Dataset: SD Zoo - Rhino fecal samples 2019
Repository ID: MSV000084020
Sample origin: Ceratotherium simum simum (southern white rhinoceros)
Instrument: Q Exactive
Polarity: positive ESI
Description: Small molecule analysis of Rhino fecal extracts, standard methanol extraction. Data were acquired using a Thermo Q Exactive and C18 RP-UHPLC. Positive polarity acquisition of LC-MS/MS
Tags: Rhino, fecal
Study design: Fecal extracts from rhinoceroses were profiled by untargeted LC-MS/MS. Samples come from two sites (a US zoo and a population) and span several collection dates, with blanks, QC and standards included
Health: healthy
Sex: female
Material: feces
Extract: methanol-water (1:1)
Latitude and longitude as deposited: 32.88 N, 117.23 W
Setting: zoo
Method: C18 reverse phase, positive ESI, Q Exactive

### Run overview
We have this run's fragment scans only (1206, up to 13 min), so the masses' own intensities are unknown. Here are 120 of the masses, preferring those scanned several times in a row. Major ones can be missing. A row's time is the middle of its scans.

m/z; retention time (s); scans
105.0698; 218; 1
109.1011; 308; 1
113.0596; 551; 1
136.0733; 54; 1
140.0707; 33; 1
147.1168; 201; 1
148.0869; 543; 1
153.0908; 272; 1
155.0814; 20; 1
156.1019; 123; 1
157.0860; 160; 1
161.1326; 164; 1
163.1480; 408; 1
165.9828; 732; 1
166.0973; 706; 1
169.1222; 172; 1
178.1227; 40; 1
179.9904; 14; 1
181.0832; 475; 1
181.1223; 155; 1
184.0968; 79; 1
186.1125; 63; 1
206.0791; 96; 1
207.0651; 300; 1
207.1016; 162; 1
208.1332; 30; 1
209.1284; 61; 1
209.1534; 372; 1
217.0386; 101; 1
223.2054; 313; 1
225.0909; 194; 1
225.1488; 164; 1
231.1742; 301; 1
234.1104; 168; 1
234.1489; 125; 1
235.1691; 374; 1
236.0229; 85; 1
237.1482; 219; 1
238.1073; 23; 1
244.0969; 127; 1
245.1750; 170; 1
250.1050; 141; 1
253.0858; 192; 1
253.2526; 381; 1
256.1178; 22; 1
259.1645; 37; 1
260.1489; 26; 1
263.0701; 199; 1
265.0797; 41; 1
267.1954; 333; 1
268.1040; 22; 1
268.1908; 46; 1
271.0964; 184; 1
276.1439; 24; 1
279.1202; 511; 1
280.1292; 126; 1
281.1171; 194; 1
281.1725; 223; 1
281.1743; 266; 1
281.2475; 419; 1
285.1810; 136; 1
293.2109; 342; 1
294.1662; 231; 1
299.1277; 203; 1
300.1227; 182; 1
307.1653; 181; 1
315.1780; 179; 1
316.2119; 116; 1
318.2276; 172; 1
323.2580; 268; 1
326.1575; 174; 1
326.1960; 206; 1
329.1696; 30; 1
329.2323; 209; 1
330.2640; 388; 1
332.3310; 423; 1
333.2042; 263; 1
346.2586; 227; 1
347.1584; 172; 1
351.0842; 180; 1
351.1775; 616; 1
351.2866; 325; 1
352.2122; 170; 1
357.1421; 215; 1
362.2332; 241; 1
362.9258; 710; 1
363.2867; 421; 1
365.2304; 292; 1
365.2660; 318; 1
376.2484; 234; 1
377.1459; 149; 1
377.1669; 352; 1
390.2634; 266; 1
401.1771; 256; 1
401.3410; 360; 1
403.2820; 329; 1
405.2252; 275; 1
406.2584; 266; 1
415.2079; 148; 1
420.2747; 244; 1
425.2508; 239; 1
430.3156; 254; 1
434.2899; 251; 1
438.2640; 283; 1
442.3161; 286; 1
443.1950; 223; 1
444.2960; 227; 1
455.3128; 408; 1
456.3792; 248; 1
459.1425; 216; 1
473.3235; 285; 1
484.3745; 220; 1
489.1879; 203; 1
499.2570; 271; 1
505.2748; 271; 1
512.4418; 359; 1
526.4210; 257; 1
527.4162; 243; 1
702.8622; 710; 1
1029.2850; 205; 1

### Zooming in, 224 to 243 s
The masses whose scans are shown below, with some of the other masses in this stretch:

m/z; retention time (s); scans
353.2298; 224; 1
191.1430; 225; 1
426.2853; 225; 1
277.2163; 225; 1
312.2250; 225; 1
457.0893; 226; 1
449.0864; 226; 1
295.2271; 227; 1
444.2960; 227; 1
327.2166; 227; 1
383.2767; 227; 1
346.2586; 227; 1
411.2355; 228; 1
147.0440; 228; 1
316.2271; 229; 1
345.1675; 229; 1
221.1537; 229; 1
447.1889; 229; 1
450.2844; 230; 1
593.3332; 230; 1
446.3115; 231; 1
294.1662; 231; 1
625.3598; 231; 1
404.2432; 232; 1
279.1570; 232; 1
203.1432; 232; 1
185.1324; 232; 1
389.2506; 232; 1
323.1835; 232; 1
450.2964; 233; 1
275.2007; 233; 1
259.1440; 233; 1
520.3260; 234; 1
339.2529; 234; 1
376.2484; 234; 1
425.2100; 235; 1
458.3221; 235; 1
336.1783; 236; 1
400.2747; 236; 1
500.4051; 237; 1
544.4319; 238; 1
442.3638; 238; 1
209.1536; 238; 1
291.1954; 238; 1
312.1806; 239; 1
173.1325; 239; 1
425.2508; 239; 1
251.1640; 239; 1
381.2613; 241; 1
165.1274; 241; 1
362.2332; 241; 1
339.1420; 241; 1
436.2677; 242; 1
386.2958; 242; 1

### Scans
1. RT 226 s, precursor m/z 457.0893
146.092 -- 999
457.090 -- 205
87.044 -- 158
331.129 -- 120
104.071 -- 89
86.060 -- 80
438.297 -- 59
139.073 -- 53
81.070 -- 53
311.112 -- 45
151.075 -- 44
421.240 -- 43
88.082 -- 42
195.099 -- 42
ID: Composition C24H18NaO8+; not identified further. Another ion of the same compound would help confirm this.

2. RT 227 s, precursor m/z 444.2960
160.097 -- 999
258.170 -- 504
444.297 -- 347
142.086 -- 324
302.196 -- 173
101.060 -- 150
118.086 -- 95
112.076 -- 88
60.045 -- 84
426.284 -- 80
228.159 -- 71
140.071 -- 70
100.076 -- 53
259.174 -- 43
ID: Tentative composition C23H42NO7+. Estimated probability 0.82.
Fragment ions:
- 60.045 C2H6NO+
- 100.076 C5H10NO+
- 101.060 C5H9O2+
- 112.076 C6H10NO+
- 118.086 C5H12NO2+
- 140.071 C7H10NO2+
- 142.086 C7H12NO2+
- 160.097 C7H14NO3+
- 228.159 C12H22NO3+
- 258.170 C13H24NO4+ loss of C10H18O3
- 302.196 C15H28NO5+ loss of C8H14O2
- 426.284 C23H40NO6+ loss of H2O
- 444.297 C23H42NO7+ (precursor)

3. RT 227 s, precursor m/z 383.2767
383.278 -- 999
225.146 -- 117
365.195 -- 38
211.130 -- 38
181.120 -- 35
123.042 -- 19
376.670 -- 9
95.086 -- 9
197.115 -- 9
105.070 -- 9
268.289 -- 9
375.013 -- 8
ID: Tentative composition C20H40NaO5+. This scan alone may not settle the call. Estimated probability 0.82.
Fragment ions:
- 95.086 C7H11+
- 105.070 C8H9+
- 123.042 C5H8NaO2+
- 181.120 C9H18NaO2+
- 197.115 C9H18NaO3+ loss of C11H22O2
- 211.130 C10H20NaO3+ loss of C10H20O2
- 225.146 C11H22NaO3+ loss of C9H18O2
- 383.278 C20H40NaO5+ (precursor)

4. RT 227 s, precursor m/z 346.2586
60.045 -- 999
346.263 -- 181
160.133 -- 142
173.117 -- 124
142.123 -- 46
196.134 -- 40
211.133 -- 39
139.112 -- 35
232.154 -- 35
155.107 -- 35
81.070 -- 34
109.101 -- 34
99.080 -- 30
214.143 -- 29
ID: Tentative composition C18H36NO5+. This scan alone may not settle the call. Estimated probability 0.75.
Fragment ions:
- 60.045 C2H6NO+
- 142.123 C8H16NO+
- 160.133 C8H18NO2+ loss of C10H18O3
- 173.117 C9H17O3+ loss of C9H19NO2
- 346.263 C18H36NO5+ (precursor)

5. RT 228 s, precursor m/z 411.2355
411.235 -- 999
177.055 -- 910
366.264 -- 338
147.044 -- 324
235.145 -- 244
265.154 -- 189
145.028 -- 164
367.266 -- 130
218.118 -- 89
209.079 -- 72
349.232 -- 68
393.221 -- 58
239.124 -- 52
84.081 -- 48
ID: Small ions: 84.081 C5H10N+.

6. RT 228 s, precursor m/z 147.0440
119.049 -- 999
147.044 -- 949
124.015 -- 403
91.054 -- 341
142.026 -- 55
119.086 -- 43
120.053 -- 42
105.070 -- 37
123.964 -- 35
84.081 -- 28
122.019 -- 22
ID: Composition C9H7O2+; not identified further. Estimated probability 1.00.
Fragment ions:
- 91.054 C7H7+ loss of C2O2
- 119.049 C8H7O+ loss of CO
- 147.044 C9H7O2+ (precursor)

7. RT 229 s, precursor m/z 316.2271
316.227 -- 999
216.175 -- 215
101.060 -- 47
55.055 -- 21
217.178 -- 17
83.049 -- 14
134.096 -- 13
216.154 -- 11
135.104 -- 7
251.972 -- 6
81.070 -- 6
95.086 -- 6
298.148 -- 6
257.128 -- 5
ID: Composition C20H30NO2+; not identified further. Estimated probability 0.99.
Fragment ions:
- 55.055 C4H7+
- 83.049 C5H7O+
- 101.060 C5H9O2+
- 134.096 C9H12N+ loss of C11H18O2
- 216.175 C15H22N+ loss of C5H8O2
- 316.227 C20H30NO2+ (precursor)

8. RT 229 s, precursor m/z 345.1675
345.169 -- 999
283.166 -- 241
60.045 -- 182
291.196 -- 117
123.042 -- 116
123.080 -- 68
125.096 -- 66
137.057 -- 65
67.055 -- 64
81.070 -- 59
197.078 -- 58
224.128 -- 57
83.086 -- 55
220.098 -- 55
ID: Small ions: 125.096 C8H13O+, 123.080 C8H11O+, 83.086 C6H11+, 81.070 C6H9+, 60.045 C2H6NO+.

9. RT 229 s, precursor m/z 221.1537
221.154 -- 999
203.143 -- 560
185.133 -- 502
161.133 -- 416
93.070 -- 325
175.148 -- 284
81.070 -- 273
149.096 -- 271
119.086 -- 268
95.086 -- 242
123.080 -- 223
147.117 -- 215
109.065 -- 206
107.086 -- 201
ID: Composition C14H21O2+; not identified further. Estimated probability 0.99.
Fragment ions:
- 81.070 C6H9+ loss of C8H12O2
- 93.070 C7H9+ loss of C7H12O2
- 95.086 C7H11+ loss of C7H10O2
- 107.086 C8H11+ loss of C6H10O2
- 109.065 C7H9O+ loss of C7H12O
- 119.086 C9H11+ loss of C5H10O2
- 123.080 C8H11O+ loss of C6H10O
- 147.117 C11H15+ loss of C3H6O2
- 149.096 C10H13O+ loss of C4H8O
- 161.133 C12H17+ loss of C2H4O2
- 175.148 C13H19+ loss of CH2O2
- 185.133 C14H17+ loss of 2 H2O
- 203.143 C14H19O+ loss of H2O
- 221.154 C14H21O2+ (precursor)

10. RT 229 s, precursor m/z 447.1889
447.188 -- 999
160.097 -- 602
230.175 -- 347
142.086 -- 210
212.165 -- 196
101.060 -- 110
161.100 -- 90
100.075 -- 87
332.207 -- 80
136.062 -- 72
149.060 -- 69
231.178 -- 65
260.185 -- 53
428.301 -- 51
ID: Tentative composition C24H28N2NaO5+. This scan alone may not settle the call. Estimated probability 0.81.
Fragment ions:
- 100.075 C5H10NO+
- 101.060 C5H9O2+
- 142.086 C7H12NO2+
- 149.060 C9H9O2+
- 160.097 C7H14NO3+
- 212.165 C12H22NO2+
- 447.188 C24H28N2NaO5+ (precursor)

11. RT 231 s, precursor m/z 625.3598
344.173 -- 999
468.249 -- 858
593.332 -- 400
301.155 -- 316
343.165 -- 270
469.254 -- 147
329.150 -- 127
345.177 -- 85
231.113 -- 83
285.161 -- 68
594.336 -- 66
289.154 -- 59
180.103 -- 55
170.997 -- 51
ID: C34H49N4O7+; most likely C34H48N4O7 as [M+H]+. No structure assigned. Estimated probability 0.98. Likely class: Tetrapyrroles and derivatives.
Fragment ions:
- 180.103 C10H14NO2+
- 231.113 C13H15N2O2+
- 289.154 C16H21N2O3+
- 301.155 C17H21N2O3+
- 329.150 C18H21N2O4+
- 343.165 C19H23N2O4+
- 344.173 C19H24N2O4+•
- 468.249 C26H34N3O5+ loss of C8H15NO2
- 593.332 C33H45N4O6+ loss of CH4O

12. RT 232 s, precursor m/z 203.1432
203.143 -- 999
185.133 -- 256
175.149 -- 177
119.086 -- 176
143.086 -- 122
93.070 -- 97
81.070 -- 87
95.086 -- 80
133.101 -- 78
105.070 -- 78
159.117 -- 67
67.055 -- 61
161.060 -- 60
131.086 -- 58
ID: Composition C14H19O+; not identified further. Estimated probability 1.00.
Fragment ions:
- 67.055 C5H7+ loss of C9H12O
- 81.070 C6H9+ loss of C8H10O
- 93.070 C7H9+ loss of C7H10O
- 95.086 C7H11+ loss of C7H8O
- 105.070 C8H9+ loss of C6H10O
- 119.086 C9H11+ loss of C5H8O
- 131.086 C10H11+ loss of C4H8O
- 133.101 C10H13+ loss of C4H6O
- 143.086 C11H11+ loss of C3H8O
- 159.117 C12H15+ loss of C2H4O
- 175.149 C13H19+ loss of CO
- 185.133 C14H17+ loss of H2O
- 203.143 C14H19O+ (precursor)

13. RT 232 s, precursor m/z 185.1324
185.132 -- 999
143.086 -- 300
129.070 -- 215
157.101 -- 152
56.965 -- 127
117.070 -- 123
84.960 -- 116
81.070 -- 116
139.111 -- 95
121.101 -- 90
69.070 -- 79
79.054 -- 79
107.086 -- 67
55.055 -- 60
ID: Composition C14H17+; not identified further. Estimated probability 1.00.
Fragment ions:
- 55.055 C4H7+ loss of C10H10
- 69.070 C5H9+ loss of C9H8
- 79.054 C6H7+ loss of C8H10
- 81.070 C6H9+ loss of C8H8
- 107.086 C8H11+ loss of C6H6
- 117.070 C9H9+ loss of C5H8
- 121.101 C9H13+ loss of C5H4
- 129.070 C10H9+ loss of C4H8
- 143.086 C11H11+ loss of C3H6
- 157.101 C12H13+ loss of C2H4
- 185.132 C14H17+ (precursor)

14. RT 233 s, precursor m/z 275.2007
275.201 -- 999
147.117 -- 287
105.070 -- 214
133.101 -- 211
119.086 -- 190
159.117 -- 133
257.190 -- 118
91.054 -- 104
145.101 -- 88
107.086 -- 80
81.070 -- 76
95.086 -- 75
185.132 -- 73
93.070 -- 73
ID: Composition C18H27O2+; not identified further. Estimated probability 1.00. Likely class: Fatty Acyls.
Fragment ions:
- 81.070 C6H9+ loss of C12H18O2
- 91.054 C7H7+ loss of C11H20O2
- 93.070 C7H9+ loss of C11H18O2
- 95.086 C7H11+ loss of C11H16O2
- 105.070 C8H9+ loss of C10H18O2
- 107.086 C8H11+ loss of C10H16O2
- 119.086 C9H11+ loss of C9H16O2
- 133.101 C10H13+ loss of C8H14O2
- 145.101 C11H13+ loss of C7H14O2
- 147.117 C11H15+ loss of C7H12O2
- 159.117 C12H15+ loss of C6H12O2
- 185.132 C14H17+ loss of C4H10O2
- 257.190 C18H25O+ loss of H2O
- 275.201 C18H27O2+ (precursor)

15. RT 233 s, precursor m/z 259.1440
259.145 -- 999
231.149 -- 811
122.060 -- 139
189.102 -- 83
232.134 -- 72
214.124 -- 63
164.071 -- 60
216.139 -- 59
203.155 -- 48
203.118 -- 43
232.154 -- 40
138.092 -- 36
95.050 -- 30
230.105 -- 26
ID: Composition C15H19N2O2+; not identified further. Estimated probability 1.00.
Fragment ions:
- 122.060 C7H8NO+ loss of C8H11NO
- 138.092 C8H12NO+ loss of C7H7NO
- 164.071 C9H10NO2+ loss of C6H9N
- 189.102 C11H13N2O+ loss of C4H6O
- 203.118 C12H15N2O+ loss of C3H4O
- 203.155 C13H19N2+ loss of C2O2
- 214.124 C14H16NO+ loss of CH3NO
- 216.139 C14H18NO+ loss of HNCO
- 231.149 C14H19N2O+ loss of CO
- 232.134 C14H18NO2+ loss of HCN
- 259.145 C15H19N2O2+ (precursor)

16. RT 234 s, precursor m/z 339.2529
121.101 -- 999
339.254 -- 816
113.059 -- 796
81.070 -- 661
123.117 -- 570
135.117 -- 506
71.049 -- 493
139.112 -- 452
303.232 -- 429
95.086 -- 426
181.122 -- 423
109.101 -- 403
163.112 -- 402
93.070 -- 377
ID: C20H35O4+; most likely C20H34O4 as [M+H]+. No structure assigned. Estimated probability 0.72.
Fragment ions:
- 71.049 C4H7O+
- 81.070 C6H9+
- 93.070 C7H9+
- 95.086 C7H11+
- 109.101 C8H13+
- 113.059 C6H9O2+
- 121.101 C9H13+
- 123.117 C9H15+
- 135.117 C10H15+
- 139.112 C9H15O+
- 163.112 C11H15O+ loss of C9H20O3
- 181.122 C11H17O2+ loss of C9H18O2
- 303.232 C20H31O2+ loss of 2 H2O
- 339.254 C20H35O4+ (precursor)

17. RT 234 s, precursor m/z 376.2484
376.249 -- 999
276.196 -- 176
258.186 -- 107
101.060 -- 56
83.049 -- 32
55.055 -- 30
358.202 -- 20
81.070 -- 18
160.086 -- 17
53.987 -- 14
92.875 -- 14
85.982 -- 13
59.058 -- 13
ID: Composition C22H34NO4+; not identified further. Estimated probability 0.97.
Fragment ions:
- 55.055 C4H7+
- 81.070 C6H9+
- 83.049 C5H7O+
- 101.060 C5H9O2+
- 258.186 C17H24NO+ loss of C5H10O3
- 276.196 C17H26NO2+ loss of C5H8O2
- 376.249 C22H34NO4+ (precursor)

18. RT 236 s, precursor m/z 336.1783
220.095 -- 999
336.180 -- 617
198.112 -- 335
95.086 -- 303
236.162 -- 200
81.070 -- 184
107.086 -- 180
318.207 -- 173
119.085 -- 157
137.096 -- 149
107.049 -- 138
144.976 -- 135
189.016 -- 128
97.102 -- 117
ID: Tentative composition C16H27NNaO5+. Another ion of the same compound would help confirm this. Estimated probability 0.55.
Fragment ions:
- 81.070 C6H9+
- 95.086 C7H11+
- 97.102 C7H13+
- 107.049 C7H7O+
- 107.086 C8H11+
- 119.085 C9H11+
- 137.096 C9H13O+ loss of C7H14NNaO4
- 198.112 C10H16NO3+ loss of C6H11NaO2
- 220.095 C10H15NNaO3+ loss of C6H12O2
- 236.162 C12H23NNaO2+ loss of C4H4O3
- 336.180 C16H27NNaO5+ (precursor)

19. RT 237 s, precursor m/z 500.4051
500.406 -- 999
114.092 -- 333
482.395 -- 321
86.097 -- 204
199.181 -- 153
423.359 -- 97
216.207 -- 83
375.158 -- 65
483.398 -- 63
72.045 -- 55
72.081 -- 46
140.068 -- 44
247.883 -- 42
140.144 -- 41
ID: Tentative composition C27H54N3O5+. Estimated probability 0.51.
Fragment ions:
- 72.045 C3H6NO+
- 72.081 C4H10N+
- 86.097 C5H12N+
- 114.092 C6H12NO+
- 140.144 C9H18N+
- 199.181 C11H23N2O+
- 216.207 C11H26N3O+
- 423.359 C25H47N2O3+ loss of C2H7NO2
- 482.395 C27H52N3O4+ loss of H2O
- 500.406 C27H54N3O5+ (precursor)

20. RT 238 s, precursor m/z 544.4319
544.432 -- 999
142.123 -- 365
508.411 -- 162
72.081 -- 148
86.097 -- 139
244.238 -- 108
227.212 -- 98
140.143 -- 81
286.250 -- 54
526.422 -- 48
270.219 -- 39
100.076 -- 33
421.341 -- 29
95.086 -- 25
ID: C29H58N3O6+; most likely C29H57N3O6 as [M+H]+. No structure assigned. Estimated probability 0.72.
Fragment ions:
- 72.081 C4H10N+
- 86.097 C5H12N+
- 95.086 C7H11+
- 100.076 C5H10NO+
- 140.143 C9H18N+
- 142.123 C8H16NO+
- 227.212 C13H27N2O+
- 244.238 C13H30N3O+
- 286.250 C15H32N3O2+
- 508.411 C29H54N3O4+ loss of 2 H2O
- 526.422 C29H56N3O5+ loss of H2O
- 544.432 C29H58N3O6+ (precursor)

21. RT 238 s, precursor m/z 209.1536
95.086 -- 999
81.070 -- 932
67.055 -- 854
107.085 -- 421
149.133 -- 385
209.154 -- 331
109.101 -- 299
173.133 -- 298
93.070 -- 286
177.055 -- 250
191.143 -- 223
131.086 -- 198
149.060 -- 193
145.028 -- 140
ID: Composition C13H21O2+; not identified further. Estimated probability 1.00.
Fragment ions:
- 67.055 C5H7+ loss of C8H14O2
- 81.070 C6H9+ loss of C7H12O2
- 93.070 C7H9+ loss of C6H12O2
- 95.086 C7H11+ loss of C6H10O2
- 107.085 C8H11+ loss of C5H10O2
- 109.101 C8H13+ loss of C5H8O2
- 131.086 C10H11+
- 149.133 C11H17+ loss of C2H4O2
- 173.133 C13H17+ loss of 2 H2O
- 191.143 C13H19O+ loss of H2O
- 209.154 C13H21O2+ (precursor)

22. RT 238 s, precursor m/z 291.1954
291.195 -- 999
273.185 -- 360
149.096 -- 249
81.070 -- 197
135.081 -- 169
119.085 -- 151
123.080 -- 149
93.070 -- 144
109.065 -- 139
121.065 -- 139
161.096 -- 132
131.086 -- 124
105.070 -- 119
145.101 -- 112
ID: Composition C18H27O3+; not identified further. Estimated probability 1.00.
Fragment ions:
- 81.070 C6H9+
- 93.070 C7H9+ loss of C11H18O3
- 105.070 C8H9+ loss of C10H18O3
- 109.065 C7H9O+ loss of C11H18O2
- 119.085 C9H11+ loss of C9H16O3
- 121.065 C8H9O+ loss of C10H18O2
- 123.080 C8H11O+ loss of C10H16O2
- 131.086 C10H11+ loss of C8H16O3
- 135.081 C9H11O+ loss of C9H16O2
- 145.101 C11H13+ loss of C7H14O3
- 149.096 C10H13O+ loss of C8H14O2
- 161.096 C11H13O+ loss of C7H14O2
- 273.185 C18H25O2+ loss of H2O
- 291.195 C18H27O3+ (precursor)

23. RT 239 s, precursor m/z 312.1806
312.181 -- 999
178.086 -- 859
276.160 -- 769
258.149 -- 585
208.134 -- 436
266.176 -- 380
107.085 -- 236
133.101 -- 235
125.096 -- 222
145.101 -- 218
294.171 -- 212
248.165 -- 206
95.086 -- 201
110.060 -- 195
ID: Composition C16H26NO5+; not identified further. Estimated probability 0.99.
Fragment ions:
- 95.086 C7H11+
- 107.085 C8H11+
- 110.060 C6H8NO+
- 125.096 C8H13O+ loss of C8H13NO4
- 133.101 C10H13+ loss of C6H13NO5
- 145.101 C11H13+ loss of C5H13NO5
- 178.086 C10H12NO2+ loss of C6H14O3
- 208.134 C12H18NO2+ loss of C4H8O3
- 248.165 C15H22NO2+ loss of CH2O2 + H2O
- 258.149 C16H20NO2+ loss of 3 H2O
- 266.176 C15H24NO3+ loss of CH2O2
- 276.160 C16H22NO3+ loss of 2 H2O
- 312.181 C16H26NO5+ (precursor)

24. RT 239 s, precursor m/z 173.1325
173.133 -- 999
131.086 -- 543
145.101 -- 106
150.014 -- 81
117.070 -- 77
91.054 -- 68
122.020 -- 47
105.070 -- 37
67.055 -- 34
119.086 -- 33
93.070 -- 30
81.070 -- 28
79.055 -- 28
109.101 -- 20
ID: Composition C13H17+; not identified further. Estimated probability 0.99.
Fragment ions:
- 67.055 C5H7+ loss of C8H10
- 79.055 C6H7+ loss of C7H10
- 81.070 C6H9+ loss of C7H8
- 91.054 C7H7+ loss of C6H10
- 93.070 C7H9+ loss of C6H8
- 105.070 C8H9+ loss of C5H8
- 117.070 C9H9+ loss of C4H8
- 119.086 C9H11+ loss of C4H6
- 131.086 C10H11+ loss of C3H6
- 145.101 C11H13+ loss of C2H4
- 173.133 C13H17+ (precursor)

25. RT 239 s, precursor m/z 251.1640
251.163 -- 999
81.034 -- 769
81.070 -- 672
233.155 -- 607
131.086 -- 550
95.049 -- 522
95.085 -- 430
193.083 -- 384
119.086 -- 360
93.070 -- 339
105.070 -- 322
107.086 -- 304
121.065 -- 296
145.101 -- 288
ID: Composition C15H23O3+; not identified further. Estimated probability 1.00.
Fragment ions:
- 81.034 C5H5O+ loss of C10H18O2
- 81.070 C6H9+ loss of C9H14O3
- 93.070 C7H9+ loss of C8H14O3
- 95.049 C6H7O+ loss of C9H16O2
- 95.085 C7H11+ loss of C8H12O3
- 105.070 C8H9+ loss of C7H14O3
- 107.086 C8H11+ loss of C7H12O3
- 119.086 C9H11+ loss of C6H12O3
- 121.065 C8H9O+ loss of C7H14O2
- 131.086 C10H11+ loss of C5H12O3
- 145.101 C11H13+ loss of C4H10O3
- 251.163 C15H23O3+ (precursor)
Ranked candidates for C15H22O3 [M+H]+:
- 11-(furan-2-yl)undec-9-enoic acid, O=C(O)CCCCCCCC=CCc1ccco1 (19%)
- not listed (81%)

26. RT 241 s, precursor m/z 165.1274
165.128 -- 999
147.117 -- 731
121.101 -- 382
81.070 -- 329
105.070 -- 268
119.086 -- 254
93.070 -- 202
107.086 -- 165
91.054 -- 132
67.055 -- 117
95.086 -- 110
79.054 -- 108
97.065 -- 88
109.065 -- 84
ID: Composition C11H17O+; not identified further. Estimated probability 1.00.
Fragment ions:
- 67.055 C5H7+ loss of C6H10O
- 79.054 C6H7+ loss of C5H10O
- 81.070 C6H9+ loss of C5H8O
- 91.054 C7H7+ loss of C4H10O
- 93.070 C7H9+ loss of C4H8O
- 95.086 C7H11+ loss of C4H6O
- 97.065 C6H9O+ loss of C5H8
- 105.070 C8H9+ loss of C3H8O
- 107.086 C8H11+ loss of C3H6O
- 109.065 C7H9O+ loss of C4H8
- 119.086 C9H11+ loss of C2H6O
- 121.101 C9H13+ loss of C2H4O
- 147.117 C11H15+ loss of H2O
- 165.128 C11H17O+ (precursor)

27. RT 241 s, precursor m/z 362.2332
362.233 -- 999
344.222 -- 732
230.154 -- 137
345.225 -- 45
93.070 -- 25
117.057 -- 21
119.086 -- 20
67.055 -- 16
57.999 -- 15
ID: Tentative composition C21H32NO4+. Estimated probability 0.52.
Fragment ions:
- 230.154 C15H20NO+ loss of C6H12O3
- 344.222 C21H30NO3+ loss of H2O
- 362.233 C21H32NO4+ (precursor)

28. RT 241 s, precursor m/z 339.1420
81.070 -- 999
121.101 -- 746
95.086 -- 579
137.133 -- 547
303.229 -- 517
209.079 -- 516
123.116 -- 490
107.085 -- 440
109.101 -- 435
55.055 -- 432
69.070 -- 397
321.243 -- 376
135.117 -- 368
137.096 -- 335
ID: Small ions: 137.133 C10H17+, 137.096 C9H13O+, 135.117 C10H15+, 121.101 C9H13+, 109.101 C8H13+, 107.085 C8H11+, 95.086 C7H11+, 81.070 C6H9+, 69.070 C5H9+.

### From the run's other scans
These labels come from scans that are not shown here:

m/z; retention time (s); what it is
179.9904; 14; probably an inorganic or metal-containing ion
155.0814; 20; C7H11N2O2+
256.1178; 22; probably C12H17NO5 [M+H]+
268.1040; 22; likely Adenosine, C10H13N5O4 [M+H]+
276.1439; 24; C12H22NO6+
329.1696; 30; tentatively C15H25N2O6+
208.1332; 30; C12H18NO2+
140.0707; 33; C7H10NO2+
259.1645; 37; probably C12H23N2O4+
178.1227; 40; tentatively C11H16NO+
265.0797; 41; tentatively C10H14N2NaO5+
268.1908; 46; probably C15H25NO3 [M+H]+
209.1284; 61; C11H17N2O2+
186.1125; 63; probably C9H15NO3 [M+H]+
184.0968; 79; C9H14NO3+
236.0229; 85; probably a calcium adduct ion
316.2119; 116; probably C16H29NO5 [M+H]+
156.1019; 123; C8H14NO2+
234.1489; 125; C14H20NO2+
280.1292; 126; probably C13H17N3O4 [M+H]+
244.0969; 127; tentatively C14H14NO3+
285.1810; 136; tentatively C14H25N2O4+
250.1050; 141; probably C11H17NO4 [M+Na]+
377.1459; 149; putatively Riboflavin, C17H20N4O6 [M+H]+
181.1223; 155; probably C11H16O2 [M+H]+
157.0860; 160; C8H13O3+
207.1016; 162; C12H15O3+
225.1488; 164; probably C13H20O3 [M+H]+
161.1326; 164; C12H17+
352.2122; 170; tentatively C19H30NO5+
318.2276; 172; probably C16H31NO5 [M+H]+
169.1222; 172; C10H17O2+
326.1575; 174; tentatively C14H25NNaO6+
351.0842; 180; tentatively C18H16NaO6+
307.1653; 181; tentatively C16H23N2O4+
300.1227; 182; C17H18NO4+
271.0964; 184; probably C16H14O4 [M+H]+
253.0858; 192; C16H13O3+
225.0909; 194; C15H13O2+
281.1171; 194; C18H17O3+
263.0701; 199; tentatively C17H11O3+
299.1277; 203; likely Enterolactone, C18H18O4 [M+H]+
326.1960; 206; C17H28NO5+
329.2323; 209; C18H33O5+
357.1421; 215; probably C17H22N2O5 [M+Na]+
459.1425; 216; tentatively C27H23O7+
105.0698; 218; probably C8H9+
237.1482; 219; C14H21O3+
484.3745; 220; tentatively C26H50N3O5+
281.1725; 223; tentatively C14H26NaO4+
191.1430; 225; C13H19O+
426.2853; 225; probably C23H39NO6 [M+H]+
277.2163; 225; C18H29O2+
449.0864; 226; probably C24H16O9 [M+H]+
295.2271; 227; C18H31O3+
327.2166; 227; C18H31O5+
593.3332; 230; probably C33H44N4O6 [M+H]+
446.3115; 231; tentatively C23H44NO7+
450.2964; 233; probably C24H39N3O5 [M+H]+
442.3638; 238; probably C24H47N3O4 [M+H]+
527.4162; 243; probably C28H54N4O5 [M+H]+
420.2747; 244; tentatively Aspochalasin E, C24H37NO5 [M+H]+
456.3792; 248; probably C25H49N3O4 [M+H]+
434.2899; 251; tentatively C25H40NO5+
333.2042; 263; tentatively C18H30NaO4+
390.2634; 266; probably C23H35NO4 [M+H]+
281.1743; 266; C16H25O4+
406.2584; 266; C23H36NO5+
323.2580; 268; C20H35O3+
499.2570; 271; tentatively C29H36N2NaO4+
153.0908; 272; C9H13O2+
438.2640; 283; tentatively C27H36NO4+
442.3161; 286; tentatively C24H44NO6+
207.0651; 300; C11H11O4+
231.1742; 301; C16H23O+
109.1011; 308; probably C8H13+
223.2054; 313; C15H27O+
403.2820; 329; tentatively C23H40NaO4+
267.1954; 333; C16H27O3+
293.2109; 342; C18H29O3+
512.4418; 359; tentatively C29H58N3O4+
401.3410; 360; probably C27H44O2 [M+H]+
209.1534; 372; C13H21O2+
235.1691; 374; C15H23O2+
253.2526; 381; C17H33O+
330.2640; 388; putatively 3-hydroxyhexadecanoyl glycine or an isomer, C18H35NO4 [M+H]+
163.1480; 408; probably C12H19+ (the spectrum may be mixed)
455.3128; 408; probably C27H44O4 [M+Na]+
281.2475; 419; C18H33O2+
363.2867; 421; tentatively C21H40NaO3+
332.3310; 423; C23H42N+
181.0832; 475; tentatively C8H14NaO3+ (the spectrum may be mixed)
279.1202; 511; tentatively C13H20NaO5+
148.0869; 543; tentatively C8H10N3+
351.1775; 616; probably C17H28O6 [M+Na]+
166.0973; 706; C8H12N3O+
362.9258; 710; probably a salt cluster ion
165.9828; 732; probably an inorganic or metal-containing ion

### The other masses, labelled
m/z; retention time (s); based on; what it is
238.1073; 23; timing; probably [M+H-H2O]+ of the molecule that gives 256.1178 (C12H17NO5)
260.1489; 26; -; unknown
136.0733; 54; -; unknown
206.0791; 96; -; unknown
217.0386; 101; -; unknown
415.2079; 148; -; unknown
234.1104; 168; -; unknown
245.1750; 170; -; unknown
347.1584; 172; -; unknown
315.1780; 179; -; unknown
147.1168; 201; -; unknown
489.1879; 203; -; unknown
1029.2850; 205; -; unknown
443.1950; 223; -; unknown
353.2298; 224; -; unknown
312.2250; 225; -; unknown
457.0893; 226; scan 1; probably C24H18NaO8+
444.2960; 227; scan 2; tentatively C23H42NO7+
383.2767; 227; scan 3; tentatively C20H40NaO5+
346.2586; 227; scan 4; tentatively C18H36NO5+
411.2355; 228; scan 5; unknown
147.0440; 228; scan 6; C9H7O2+
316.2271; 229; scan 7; C20H30NO2+
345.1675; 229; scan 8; unknown
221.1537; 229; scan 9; C14H21O2+
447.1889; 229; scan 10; tentatively C24H28N2NaO5+
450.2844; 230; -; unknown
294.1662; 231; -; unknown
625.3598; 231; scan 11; probably C34H48N4O7 [M+H]+
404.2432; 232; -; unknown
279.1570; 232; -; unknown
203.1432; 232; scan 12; C14H19O+
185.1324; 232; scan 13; C14H17+
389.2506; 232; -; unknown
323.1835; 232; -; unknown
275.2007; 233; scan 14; C18H27O2+
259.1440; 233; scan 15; C15H19N2O2+
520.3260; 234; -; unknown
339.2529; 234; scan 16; probably C20H34O4 [M+H]+
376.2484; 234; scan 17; C22H34NO4+
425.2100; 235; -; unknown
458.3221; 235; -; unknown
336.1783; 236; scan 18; tentatively C16H27NNaO5+
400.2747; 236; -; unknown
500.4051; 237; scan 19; tentatively C27H54N3O5+
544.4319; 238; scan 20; probably C29H57N3O6 [M+H]+
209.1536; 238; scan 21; C13H21O2+
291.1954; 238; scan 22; C18H27O3+
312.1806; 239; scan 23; C16H26NO5+
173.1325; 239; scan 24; C13H17+
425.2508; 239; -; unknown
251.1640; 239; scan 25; C15H23O3+
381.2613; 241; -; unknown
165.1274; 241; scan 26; C11H17O+
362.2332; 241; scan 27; tentatively C21H32NO4+
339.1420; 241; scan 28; unknown
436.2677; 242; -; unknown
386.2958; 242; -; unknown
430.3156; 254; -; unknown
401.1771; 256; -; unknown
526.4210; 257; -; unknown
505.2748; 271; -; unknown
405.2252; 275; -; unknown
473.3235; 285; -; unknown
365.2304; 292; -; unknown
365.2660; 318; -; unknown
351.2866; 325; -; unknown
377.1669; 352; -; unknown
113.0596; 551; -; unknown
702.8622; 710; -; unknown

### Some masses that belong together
- At 22 s, 2 masses probably come from one molecule, C12H17NO5: 256.1178 [M+H]+ and 238.1073 [M+H-H2O]+.